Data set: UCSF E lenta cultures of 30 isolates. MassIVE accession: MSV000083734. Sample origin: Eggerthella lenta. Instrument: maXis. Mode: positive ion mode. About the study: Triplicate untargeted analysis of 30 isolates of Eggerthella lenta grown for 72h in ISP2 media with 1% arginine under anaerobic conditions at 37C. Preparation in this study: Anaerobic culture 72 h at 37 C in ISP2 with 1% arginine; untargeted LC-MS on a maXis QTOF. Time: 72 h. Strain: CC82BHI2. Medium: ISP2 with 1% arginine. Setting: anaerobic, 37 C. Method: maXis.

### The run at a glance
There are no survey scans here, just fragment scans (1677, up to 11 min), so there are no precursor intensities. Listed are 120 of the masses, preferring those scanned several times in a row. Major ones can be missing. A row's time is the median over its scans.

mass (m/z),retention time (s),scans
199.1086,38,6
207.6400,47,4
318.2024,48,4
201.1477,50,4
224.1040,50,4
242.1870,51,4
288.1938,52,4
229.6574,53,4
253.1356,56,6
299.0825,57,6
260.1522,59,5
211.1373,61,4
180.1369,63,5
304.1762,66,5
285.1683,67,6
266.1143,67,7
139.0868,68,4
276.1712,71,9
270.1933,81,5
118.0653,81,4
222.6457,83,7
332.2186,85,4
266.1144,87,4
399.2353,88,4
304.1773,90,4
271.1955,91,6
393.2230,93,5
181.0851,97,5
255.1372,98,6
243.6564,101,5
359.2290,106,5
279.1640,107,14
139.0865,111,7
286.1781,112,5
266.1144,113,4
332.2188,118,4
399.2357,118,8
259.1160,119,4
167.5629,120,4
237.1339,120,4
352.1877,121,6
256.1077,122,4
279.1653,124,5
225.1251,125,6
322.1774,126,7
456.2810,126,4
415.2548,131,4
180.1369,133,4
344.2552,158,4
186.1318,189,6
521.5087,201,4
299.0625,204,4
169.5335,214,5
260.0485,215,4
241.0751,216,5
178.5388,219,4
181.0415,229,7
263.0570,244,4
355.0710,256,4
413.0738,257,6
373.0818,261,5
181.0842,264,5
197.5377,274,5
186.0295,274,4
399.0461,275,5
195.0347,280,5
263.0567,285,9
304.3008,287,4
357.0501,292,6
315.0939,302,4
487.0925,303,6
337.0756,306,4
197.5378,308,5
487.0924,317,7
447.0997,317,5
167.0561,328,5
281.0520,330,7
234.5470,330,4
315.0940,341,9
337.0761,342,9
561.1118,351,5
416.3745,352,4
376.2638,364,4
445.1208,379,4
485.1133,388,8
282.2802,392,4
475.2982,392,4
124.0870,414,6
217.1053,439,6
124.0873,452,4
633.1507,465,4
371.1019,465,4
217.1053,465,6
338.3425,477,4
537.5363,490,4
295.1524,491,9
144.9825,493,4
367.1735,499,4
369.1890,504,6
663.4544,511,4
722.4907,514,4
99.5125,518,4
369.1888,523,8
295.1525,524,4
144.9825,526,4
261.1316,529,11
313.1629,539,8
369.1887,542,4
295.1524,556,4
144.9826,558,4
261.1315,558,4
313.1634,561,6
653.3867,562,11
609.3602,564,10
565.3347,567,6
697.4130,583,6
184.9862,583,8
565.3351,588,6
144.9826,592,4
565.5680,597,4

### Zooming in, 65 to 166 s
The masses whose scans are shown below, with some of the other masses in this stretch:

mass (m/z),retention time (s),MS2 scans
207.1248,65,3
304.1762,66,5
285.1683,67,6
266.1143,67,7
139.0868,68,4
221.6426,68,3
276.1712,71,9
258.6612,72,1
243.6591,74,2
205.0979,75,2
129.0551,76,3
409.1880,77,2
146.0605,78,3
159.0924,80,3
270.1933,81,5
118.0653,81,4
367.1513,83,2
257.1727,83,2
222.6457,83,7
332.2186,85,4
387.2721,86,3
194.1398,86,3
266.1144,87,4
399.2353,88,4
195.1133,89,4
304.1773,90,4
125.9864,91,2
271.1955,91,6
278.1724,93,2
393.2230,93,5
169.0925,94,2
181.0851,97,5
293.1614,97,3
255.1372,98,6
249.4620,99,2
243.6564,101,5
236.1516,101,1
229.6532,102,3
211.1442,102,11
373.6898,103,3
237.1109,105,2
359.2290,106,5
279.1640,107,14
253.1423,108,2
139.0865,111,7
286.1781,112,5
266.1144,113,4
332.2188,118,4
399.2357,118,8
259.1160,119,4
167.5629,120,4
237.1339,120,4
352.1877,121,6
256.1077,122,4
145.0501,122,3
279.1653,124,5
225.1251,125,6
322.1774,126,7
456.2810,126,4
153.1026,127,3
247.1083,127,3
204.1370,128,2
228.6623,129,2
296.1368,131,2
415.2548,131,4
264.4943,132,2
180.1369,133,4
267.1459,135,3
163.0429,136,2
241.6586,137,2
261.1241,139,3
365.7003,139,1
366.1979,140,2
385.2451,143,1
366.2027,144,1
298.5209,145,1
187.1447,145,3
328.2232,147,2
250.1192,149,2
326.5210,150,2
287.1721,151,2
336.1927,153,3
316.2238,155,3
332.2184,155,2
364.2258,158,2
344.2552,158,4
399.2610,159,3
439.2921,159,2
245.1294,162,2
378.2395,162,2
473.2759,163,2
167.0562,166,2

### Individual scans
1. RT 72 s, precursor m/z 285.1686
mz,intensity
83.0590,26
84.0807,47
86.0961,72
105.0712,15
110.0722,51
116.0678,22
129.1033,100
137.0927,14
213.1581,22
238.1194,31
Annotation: Best ion formula, uncertain: C11H21N6O3+. This spectrum alone may not be enough to confirm it. (p = 0.53).
Annotated peaks:
  m/z 84.0807 C5H10N+
  m/z 86.0961 C5H12N+
  m/z 110.0722 C5H8N3+
  m/z 129.1033 C6H13N2O+
  m/z 137.0927 C4H13N2O3+

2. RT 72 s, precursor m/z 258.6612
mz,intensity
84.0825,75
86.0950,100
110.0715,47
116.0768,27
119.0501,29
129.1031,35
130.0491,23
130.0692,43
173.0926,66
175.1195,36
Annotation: Formula: undetermined. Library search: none.

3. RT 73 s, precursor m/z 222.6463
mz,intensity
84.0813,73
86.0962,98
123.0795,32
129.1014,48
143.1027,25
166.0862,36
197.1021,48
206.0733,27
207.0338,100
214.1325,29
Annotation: Formula: undetermined. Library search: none.

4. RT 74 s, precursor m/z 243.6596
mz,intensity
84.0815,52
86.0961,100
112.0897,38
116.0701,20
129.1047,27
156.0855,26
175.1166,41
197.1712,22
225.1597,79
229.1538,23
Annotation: Formula: undetermined. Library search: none.

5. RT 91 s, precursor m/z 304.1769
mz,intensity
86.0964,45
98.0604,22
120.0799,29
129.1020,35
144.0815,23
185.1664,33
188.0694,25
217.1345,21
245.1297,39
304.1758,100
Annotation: Ion formula C15H22N5O2+; adduct and structure open. (p = 0.92). Class: Carboxylic acids and derivatives. A better scan would help confirm this.
Annotated peaks:
  m/z 86.0964 C5H12N+
  m/z 98.0604 C5H8NO+
  m/z 129.1020 C6H13N2O+
  m/z 144.0815 C10H10N+
  m/z 188.0694 C9H8N4O+•
  m/z 217.1345 C13H17N2O+ (C2H5N3O lost)
  m/z 245.1297 C14H17N2O2+ (CH5N3 lost)
  m/z 304.1758 C15H22N5O2+ (precursor)

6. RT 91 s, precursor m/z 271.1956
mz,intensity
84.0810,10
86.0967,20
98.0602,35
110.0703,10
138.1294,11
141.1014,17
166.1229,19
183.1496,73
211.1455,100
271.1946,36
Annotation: By mass alone: 86.0967 C5H12N+, 84.0810 C5H10N+. Formula: undetermined. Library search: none.

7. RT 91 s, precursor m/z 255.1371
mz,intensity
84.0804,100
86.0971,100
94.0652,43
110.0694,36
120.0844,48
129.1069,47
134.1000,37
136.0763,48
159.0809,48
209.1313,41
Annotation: Neutral losses: CH2O2 to 209.1313. By mass alone: 94.0652 C6H8N+, 86.0971 C5H12N+, 84.0804 C5H10N+. Formula: undetermined. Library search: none.

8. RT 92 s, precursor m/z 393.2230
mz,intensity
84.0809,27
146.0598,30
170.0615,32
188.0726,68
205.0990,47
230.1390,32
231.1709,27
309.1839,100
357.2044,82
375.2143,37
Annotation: Best ion formula, uncertain: C17H33N2O8+. A better scan would help confirm this.

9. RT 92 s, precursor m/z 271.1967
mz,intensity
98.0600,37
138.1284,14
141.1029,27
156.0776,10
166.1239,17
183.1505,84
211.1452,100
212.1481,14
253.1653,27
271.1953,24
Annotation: Best ion formula, uncertain: C12H24N5O2+. The selected precursor is its M+1 isotope peak. (p = 0.51)

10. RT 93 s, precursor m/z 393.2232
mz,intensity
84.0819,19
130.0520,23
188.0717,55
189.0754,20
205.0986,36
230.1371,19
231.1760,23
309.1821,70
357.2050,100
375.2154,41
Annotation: Best ion formula, uncertain: C17H33N2O8+. A better scan would help confirm this. (p = 0.81).
Annotated peaks:
  m/z 84.0819 C5H10N+
  m/z 130.0520 C8H6N2+•
  m/z 188.0717 C11H10NO2+
  m/z 205.0986 C11H13N2O2+
  m/z 231.1760 C16H23O+
  m/z 309.1821 C16H25N2O4+
  m/z 357.2050 C17H29N2O6+ (2 H2O lost)
  m/z 375.2154 C17H31N2O7+ (H2O lost)

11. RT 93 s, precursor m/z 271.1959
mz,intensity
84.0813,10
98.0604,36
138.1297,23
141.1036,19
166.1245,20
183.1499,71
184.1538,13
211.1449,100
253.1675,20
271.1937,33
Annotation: Best ion formula, uncertain: C12H24N5O2+. The selected precursor is its M+1 isotope peak. (p = 0.54)

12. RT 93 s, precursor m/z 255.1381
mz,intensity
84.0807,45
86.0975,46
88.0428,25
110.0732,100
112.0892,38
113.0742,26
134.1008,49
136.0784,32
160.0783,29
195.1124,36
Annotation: By mass alone: 86.0975 C5H12N+, 84.0807 C5H10N+. Formula: undetermined. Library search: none.

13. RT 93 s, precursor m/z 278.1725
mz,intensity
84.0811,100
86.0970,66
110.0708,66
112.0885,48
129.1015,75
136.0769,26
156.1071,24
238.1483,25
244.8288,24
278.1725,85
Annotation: Best ion formula, uncertain: C11H24N3O5+. Another ion of the same compound would help confirm this. (p = 0.74).
Annotated peaks:
  m/z 84.0811 C5H10N+
  m/z 86.0970 C5H12N+
  m/z 110.0708 C5H8N3+
  m/z 129.1015 C6H13N2O+
  m/z 136.0769 C8H10NO+
  m/z 278.1725 C11H24N3O5+ (precursor)

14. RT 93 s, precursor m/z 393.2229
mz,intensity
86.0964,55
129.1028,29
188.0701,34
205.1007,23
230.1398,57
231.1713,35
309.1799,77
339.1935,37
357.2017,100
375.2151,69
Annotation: Best ion formula, uncertain: C17H33N2O8+. (p = 0.80).
Annotated peaks:
  m/z 86.0964 C5H12N+
  m/z 129.1028 C6H13N2O+
  m/z 188.0701 C11H10NO2+
  m/z 205.1007 C16H13+
  m/z 230.1398 C11H20NO4+
  m/z 231.1713 C11H23N2O3+
  m/z 309.1799 C16H25N2O4+
  m/z 339.1935 C17H27N2O5+ (3 H2O lost)
  m/z 357.2017 C17H29N2O6+ (2 H2O lost)
  m/z 375.2151 C17H31N2O7+ (H2O lost)

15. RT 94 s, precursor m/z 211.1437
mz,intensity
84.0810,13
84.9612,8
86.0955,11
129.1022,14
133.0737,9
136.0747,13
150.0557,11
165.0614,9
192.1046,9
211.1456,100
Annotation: Ion formula C11H19N2O2+; adduct and structure open. A better scan would help confirm this.

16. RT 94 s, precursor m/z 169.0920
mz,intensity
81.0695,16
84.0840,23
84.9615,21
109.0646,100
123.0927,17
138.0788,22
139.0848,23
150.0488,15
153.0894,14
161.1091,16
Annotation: Formula: undetermined. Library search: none.

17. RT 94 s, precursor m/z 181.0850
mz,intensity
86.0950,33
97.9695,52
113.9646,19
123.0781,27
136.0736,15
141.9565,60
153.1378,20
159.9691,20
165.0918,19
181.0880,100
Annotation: Formula: undetermined. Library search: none.

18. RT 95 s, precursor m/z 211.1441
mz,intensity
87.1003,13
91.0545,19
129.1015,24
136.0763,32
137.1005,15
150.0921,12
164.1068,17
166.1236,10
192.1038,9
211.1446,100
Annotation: Likely formula C11H18N2O2 ([M+H]+, ion C11H19N2O2+).

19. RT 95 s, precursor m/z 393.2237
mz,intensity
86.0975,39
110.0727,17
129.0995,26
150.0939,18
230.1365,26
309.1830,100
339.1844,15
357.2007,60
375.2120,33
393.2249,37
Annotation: Best ion formula, uncertain: C17H33N2O8+. A better scan would help confirm this. (p = 0.81).
Annotated peaks:
  m/z 86.0975 C5H12N+
  m/z 309.1830 C16H25N2O4+
  m/z 357.2007 C17H29N2O6+ (2 H2O lost)
  m/z 375.2120 C17H31N2O7+ (H2O lost)

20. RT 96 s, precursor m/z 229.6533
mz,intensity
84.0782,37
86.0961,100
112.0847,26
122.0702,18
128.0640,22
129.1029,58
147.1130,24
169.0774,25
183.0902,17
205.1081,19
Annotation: Formula: undetermined. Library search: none.

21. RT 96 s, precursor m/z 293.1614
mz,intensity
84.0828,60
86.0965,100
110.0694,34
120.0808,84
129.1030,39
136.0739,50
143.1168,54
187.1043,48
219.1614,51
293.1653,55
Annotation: Neutral losses: C2H2O3 to 219.1614. By mass alone: 129.1030 C6H13N2O+, 120.0808 C8H10N+, 86.0965 C5H12N+. Formula: undetermined. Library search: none.

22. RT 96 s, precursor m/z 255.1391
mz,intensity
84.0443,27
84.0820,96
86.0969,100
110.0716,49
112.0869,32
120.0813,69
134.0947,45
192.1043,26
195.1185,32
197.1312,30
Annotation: Neutral losses: C2H4O2 to 195.1185. By mass alone: 120.0813 C8H10N+, 86.0969 C5H12N+. Formula: undetermined. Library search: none.

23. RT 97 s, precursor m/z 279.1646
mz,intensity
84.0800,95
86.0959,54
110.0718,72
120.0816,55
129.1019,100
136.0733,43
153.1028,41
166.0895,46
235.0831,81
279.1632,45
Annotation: By mass alone: 120.0816 C8H10N+, 86.0959 C5H12N+, 84.0800 C5H10N+. Formula: undetermined. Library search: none.

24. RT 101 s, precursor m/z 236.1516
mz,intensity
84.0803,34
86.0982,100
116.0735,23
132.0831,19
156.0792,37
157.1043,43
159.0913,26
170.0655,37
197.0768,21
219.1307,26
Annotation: By mass alone: 159.0913 C10H11N2+, 84.0803 C5H10N+. Formula: undetermined. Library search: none.

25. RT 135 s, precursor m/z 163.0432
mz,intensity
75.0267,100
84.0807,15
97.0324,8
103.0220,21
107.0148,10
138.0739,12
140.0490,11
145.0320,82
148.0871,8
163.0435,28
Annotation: Neutral losses: H2O to 145.0320, C2H4O2 to 103.0220. Formula: undetermined. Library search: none.

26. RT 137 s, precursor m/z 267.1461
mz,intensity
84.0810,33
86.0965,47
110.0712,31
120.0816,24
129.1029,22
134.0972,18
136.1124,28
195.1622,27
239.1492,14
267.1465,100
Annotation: Best ion formula, uncertain: C12H19N4O3+. (p = 0.76).
Annotated peaks:
  m/z 84.0810 C5H10N+
  m/z 86.0965 C5H12N+
  m/z 110.0712 C5H8N3+
  m/z 120.0816 C8H10N+
  m/z 129.1029 C6H13N2O+
  m/z 134.0972 C9H12N+
  m/z 136.1124 C9H14N+
  m/z 239.1492 C11H19N4O2+ (CO lost)
  m/z 267.1465 C12H19N4O3+ (precursor)

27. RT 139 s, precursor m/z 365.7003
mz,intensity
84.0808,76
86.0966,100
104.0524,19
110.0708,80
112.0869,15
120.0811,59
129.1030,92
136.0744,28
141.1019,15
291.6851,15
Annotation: By mass alone: 129.1030 C6H13N2O+, 120.0811 C8H10N+, 112.0869 C5H10N3+, 110.0708 C5H8N3+, 86.0966 C5H12N+, 84.0808 C5H10N+. Formula: undetermined. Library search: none.

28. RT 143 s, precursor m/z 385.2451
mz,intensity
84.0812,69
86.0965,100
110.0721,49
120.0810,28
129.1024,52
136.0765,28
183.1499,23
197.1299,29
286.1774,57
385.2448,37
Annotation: Likely formula C18H32N4O5 ([M+H]+, ion C18H33N4O5+). (p = 0.86).
Annotated peaks:
  m/z 84.0812 C5H10N+
  m/z 86.0965 C5H12N+
  m/z 110.0721 C5H8N3+
  m/z 120.0810 C8H10N+
  m/z 129.1024 C6H13N2O+
  m/z 136.0765 C8H10NO+
  m/z 183.1499 C10H19N2O+
  m/z 197.1299 C10H17N2O2+
  m/z 286.1774 C13H24N3O4+ (C5H9NO lost)
  m/z 385.2448 C18H33N4O5+ (precursor)

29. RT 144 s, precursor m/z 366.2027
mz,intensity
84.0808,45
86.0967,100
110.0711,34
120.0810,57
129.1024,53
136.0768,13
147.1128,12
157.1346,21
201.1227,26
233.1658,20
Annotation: [M+H]+ of C18H27N3O5; a weak lead is Leu-Phe-Ser, CC(C)CC(N)C(=O)NC(Cc1ccccc1)C(=O)NC(CO)C(=O)O or something close to it. (p = 0.51). Class: Polypeptides.
Annotated peaks:
  m/z 84.0808 C5H10N+
  m/z 86.0967 C5H12N+
  m/z 110.0711 C5H8N3+
  m/z 120.0810 C8H10N+
  m/z 129.1024 C6H13N2O+
  m/z 136.0768 C8H10NO+
  m/z 147.1128 C6H15N2O2+
  m/z 157.1346 C8H17N2O+
  m/z 201.1227 C9H17N2O3+
  m/z 233.1658 C14H21N2O+

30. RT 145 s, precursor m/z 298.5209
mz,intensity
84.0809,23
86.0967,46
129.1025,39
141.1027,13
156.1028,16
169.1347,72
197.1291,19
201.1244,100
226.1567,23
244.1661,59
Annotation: By mass alone: 86.0967 C5H12N+, 84.0809 C5H10N+. Formula: undetermined. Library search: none.

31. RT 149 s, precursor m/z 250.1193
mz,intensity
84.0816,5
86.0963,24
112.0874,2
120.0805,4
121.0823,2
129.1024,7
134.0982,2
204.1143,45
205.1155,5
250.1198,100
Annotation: Best ion formula, uncertain: C12H16N3O3+. (p = 0.85).
Annotated peaks:
  m/z 84.0816 C5H10N+
  m/z 86.0963 C5H12N+
  m/z 112.0874 C5H10N3+
  m/z 120.0805 C8H10N+
  m/z 129.1024 C6H13N2O+
  m/z 204.1143 C11H14N3O+ (CH2O2 lost)
  m/z 250.1198 C12H16N3O3+ (precursor)

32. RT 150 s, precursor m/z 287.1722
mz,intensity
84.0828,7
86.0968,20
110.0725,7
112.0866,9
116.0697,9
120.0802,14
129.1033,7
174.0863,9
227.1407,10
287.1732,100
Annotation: Likely formula C12H22N4O4 ([M+H]+, ion C12H23N4O4+). (p = 0.95). Class: Carboxylic acids and derivatives.
Annotated peaks:
  m/z 86.0968 C5H12N+
  m/z 112.0866 C5H10N3+
  m/z 120.0802 C8H10N+
  m/z 129.1033 C6H13N2O+
  m/z 227.1407 C11H19N2O3+ (CH4N2O lost)
  m/z 287.1732 C12H23N4O4+ (precursor)

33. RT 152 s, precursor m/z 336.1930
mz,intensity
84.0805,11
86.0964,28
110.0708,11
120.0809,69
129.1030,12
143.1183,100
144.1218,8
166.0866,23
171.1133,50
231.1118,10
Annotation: Likely formula C17H25N3O4 ([M+H]+, ion C17H26N3O4+). (p = 0.95).
Chance of each structure for C17H25N3O4 [M+H]+:
  0.20 Gly-Leu-Phe, CC(C)CC(NC(=O)CN)C(=O)NC(Cc1ccccc1)C(=O)O
  0.05 Leu-Gly-Phe, CC(C)CC(N)C(=O)NCC(=O)NC(Cc1ccccc1)C(=O)O
  0.04 Val-Ala-Phe, CC(NC(=O)C(N)C(C)C)C(=O)NC(Cc1ccccc1)C(=O)O
  0.71 other
Annotated peaks:
  m/z 84.0805 C5H10N+
  m/z 86.0964 C5H12N+
  m/z 110.0708 C5H8N3+
  m/z 120.0809 C8H10N+
  m/z 129.1030 C6H13N2O+
  m/z 143.1183 C7H15N2O+
  m/z 166.0866 C9H12NO2+
  m/z 171.1133 C8H15N2O2+
  m/z 231.1118 C13H15N2O2+

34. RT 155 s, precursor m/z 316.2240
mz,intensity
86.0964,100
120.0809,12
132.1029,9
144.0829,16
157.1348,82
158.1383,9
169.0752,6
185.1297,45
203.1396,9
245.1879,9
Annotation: Likely formula C15H29N3O4 ([M+H]+, ion C15H30N3O4+). (p = 0.99).
Annotated peaks:
  m/z 86.0964 C5H12N+
  m/z 120.0809 C8H10N+
  m/z 132.1029 C6H14NO2+
  m/z 157.1348 C8H17N2O+
  m/z 185.1297 C9H17N2O2+
  m/z 203.1396 C9H19N2O3+
  m/z 245.1879 C12H25N2O3+ (C3H5NO lost)

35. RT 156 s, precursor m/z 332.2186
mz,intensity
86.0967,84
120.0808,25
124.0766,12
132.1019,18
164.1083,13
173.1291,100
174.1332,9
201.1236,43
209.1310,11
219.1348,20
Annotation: Likely formula C15H29N3O5 ([M+H]+, ion C15H30N3O5+). (p = 0.97).
Annotated peaks:
  m/z 86.0967 C5H12N+
  m/z 120.0808 C8H10N+
  m/z 124.0766 C7H10NO+
  m/z 132.1019 C6H14NO2+
  m/z 164.1083 C10H14NO+
  m/z 173.1291 C8H17N2O2+
  m/z 201.1236 C9H17N2O3+
  m/z 219.1348 C9H19N2O4+

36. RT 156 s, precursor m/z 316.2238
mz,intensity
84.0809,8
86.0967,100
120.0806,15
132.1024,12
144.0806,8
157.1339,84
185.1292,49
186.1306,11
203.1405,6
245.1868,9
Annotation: Likely formula C15H29N3O4 ([M+H]+, ion C15H30N3O4+). (p = 0.98).
Annotated peaks:
  m/z 84.0809 C5H10N+
  m/z 86.0967 C5H12N+
  m/z 120.0806 C8H10N+
  m/z 132.1024 C6H14NO2+
  m/z 144.0806 C10H10N+
  m/z 157.1339 C8H17N2O+
  m/z 185.1292 C9H17N2O2+
  m/z 203.1405 C9H19N2O3+
  m/z 245.1868 C12H25N2O3+ (C3H5NO lost)

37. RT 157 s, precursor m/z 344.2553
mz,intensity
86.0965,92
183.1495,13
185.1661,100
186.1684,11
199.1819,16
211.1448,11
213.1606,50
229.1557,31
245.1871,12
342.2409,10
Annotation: Likely formula C17H33N3O4 ([M+H]+, ion C17H34N3O4+). (p = 1.00).
Annotated peaks:
  m/z 86.0965 C5H12N+
  m/z 183.1495 C10H19N2O+
  m/z 185.1661 C10H21N2O+
  m/z 199.1819 C11H23N2O+
  m/z 211.1448 C11H19N2O2+
  m/z 213.1606 C11H21N2O2+
  m/z 229.1557 C11H21N2O3+
  m/z 245.1871 C12H25N2O3+ (C5H9NO lost)

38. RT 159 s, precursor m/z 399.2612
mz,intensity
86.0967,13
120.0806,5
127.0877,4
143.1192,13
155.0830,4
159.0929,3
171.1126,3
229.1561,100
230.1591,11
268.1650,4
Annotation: Likely formula C19H34N4O5 ([M+H]+, ion C19H35N4O5+). (p = 0.99). Class: Polypeptides.
Annotated peaks:
  m/z 86.0967 C5H12N+
  m/z 120.0806 C8H10N+
  m/z 127.0877 C6H11N2O+
  m/z 143.1192 C7H15N2O+
  m/z 229.1561 C11H21N2O3+

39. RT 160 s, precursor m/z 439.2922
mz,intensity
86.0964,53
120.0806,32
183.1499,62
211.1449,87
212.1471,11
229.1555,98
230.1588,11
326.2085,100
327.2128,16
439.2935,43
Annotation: Likely formula C22H38N4O5 ([M+H]+, ion C22H39N4O5+). (p = 0.95). Class: Polypeptides.
Chance of each structure for C22H38N4O5 [M+H]+:
  0.09 CC(C)CC(N)C(=O)N1CCCC1C(=O)N1CCCC1C(=O)NC(CC(C)C)C(=O)O
  0.07 CCC(C)C(N)C(=O)N1CCCC1C(=O)N1CCCC1C(=O)NC(CC(C)C)C(=O)O (in silico)
  0.04 CCC(C)C(NC(=O)C1CCCN1C(=O)C1CCCN1C(=O)C(N)CC(C)C)C(=O)O (in silico)
  0.04 CCC(C)C(N)C(=O)N1CCCC1C(=O)N1CCCC1C(=O)NC(C(=O)O)C(C)CC (in silico)
  0.76 other
Annotated peaks:
  m/z 86.0964 C5H12N+
  m/z 120.0806 C8H10N+
  m/z 183.1499 C10H19N2O+
  m/z 211.1449 C11H19N2O2+
  m/z 229.1555 C11H21N2O3+
  m/z 326.2085 C16H28N3O4+
  m/z 439.2935 C22H39N4O5+ (precursor)

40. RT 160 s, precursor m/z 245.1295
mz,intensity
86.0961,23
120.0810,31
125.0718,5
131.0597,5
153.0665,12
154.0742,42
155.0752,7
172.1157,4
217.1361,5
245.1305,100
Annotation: Ion formula C14H17N2O2+; adduct and structure open. (p = 0.98). Class: Carboxylic acids and derivatives.
Chance of each structure for C14H16N2O2 [M+H]+:
  0.24 cyclo(L-Phe-D-Pro), O=C1NC(Cc2ccccc2)C(=O)N2CCCC12
  0.76 other
Annotated peaks:
  m/z 86.0961 C5H12N+
  m/z 120.0810 C8H10N+
  m/z 125.0718 C6H9N2O+
  m/z 131.0597 C8H7N2+
  m/z 153.0665 C7H9N2O2+ (C7H8 lost)
  m/z 154.0742 C7H10N2O2+•
  m/z 245.1305 C14H17N2O2+ (precursor)

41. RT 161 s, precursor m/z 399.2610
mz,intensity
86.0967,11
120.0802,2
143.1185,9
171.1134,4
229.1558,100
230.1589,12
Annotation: Likely formula C19H34N4O5 ([M+H]+, ion C19H35N4O5+). (p = 1.00). Class: Polypeptides.
Annotated peaks:
  m/z 86.0967 C5H12N+
  m/z 143.1185 C7H15N2O+
  m/z 229.1558 C11H21N2O3+

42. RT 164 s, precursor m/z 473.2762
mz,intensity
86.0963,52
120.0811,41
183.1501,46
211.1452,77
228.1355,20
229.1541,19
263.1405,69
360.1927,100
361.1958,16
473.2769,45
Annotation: Likely formula C25H36N4O5 ([M+H]+, ion C25H37N4O5+). (p = 0.95). Class: Polypeptides.
Chance of each structure for C25H36N4O5 [M+H]+:
  0.10 CCC(C)C(N)C(=O)N1CCCC1C(=O)N1CCCC1C(=O)NC(Cc1ccccc1)C(=O)O (in silico)
  0.08 CC(C)CC(N)C(=O)N1CCCC1C(=O)N1CCCC1C(=O)NC(Cc1ccccc1)C(=O)O (in silico)
  0.82 other
Annotated peaks:
  m/z 86.0963 C5H12N+
  m/z 120.0811 C8H10N+
  m/z 183.1501 C10H19N2O+
  m/z 211.1452 C11H19N2O2+
  m/z 228.1355 C10H18N3O3+
  m/z 229.1541 C11H21N2O3+
  m/z 263.1405 C14H19N2O3+
  m/z 360.1927 C19H26N3O4+
  m/z 473.2769 C25H37N4O5+ (precursor)

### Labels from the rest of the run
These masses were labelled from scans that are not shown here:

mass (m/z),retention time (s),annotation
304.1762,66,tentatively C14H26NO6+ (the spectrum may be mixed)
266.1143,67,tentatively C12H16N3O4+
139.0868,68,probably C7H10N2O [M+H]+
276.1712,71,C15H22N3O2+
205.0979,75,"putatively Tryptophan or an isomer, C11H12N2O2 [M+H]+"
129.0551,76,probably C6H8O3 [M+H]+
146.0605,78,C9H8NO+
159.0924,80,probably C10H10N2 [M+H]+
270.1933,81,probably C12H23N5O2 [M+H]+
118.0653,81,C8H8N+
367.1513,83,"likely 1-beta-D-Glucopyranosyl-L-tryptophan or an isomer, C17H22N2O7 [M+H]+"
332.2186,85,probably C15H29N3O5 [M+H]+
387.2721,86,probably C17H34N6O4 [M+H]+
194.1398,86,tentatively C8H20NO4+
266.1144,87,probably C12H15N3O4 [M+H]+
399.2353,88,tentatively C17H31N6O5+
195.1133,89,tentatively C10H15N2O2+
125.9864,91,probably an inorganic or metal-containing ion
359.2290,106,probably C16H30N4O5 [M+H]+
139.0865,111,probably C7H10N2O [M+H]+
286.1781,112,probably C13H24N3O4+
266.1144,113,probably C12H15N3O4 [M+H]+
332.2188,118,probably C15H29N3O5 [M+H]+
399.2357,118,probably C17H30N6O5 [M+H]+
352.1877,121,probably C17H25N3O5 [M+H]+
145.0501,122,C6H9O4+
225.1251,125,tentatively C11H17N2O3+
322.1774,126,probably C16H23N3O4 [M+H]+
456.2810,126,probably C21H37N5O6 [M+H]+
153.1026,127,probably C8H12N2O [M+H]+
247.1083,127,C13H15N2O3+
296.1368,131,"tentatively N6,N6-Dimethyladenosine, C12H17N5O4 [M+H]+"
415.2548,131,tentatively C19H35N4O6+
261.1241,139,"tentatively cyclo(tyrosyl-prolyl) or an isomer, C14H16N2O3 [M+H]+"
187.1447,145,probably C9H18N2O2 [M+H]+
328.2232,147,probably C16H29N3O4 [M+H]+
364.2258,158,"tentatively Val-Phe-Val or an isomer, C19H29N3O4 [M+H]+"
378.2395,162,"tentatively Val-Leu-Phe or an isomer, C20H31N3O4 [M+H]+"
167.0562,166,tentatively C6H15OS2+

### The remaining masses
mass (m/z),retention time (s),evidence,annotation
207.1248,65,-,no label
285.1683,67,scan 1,tentatively C11H21N6O3+
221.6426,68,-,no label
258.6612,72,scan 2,no label
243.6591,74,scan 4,no label
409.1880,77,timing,probably [2M+H]+ of the molecule that gives 205.0979 (putatively Tryptophan or an isomer)
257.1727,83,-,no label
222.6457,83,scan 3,no label
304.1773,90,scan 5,probably C15H22N5O2+
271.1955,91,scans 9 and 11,perhaps an isotope peak of C12H24N5O2+
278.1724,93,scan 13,tentatively C11H24N3O5+
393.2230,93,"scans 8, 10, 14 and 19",tentatively C17H33N2O8+
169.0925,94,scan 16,no label
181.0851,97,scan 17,no label
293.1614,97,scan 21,no label
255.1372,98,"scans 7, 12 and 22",no label
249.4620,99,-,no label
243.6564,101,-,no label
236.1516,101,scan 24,no label
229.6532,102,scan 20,no label
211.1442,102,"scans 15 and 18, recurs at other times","probably C11H18N2O2 [M+H]+ (perhaps background, or a peak's tail)"
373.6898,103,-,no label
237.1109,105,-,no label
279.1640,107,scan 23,no label
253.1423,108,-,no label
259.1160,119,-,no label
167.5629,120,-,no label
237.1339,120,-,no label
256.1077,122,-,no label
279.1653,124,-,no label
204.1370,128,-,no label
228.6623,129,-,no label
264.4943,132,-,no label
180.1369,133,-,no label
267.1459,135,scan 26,tentatively C12H19N4O3+
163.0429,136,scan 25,no label
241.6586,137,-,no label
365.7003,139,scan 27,no label
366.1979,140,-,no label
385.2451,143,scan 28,probably C18H32N4O5 [M+H]+
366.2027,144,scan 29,"tentatively Leu-Phe-Ser or an isomer, C18H27N3O5 [M+H]+"
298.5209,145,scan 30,no label
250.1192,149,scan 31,tentatively C12H16N3O3+
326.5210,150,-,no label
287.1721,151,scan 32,probably C12H22N4O4 [M+H]+
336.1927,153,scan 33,probably C17H25N3O4 [M+H]+
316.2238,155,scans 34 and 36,probably C15H29N3O4 [M+H]+
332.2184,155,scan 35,probably C15H29N3O5 [M+H]+
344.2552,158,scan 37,probably C17H33N3O4 [M+H]+
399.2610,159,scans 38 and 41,probably C19H34N4O5 [M+H]+
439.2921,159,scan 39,probably C22H38N4O5 [M+H]+
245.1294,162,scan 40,C14H17N2O2+
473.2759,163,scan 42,probably C25H36N4O5 [M+H]+

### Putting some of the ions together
- At 75 s, 2 masses probably come from one molecule, putatively Tryptophan or an isomer (C11H12N2O2): 205.0979 [M+H]+ and 409.1880 [2M+H]+.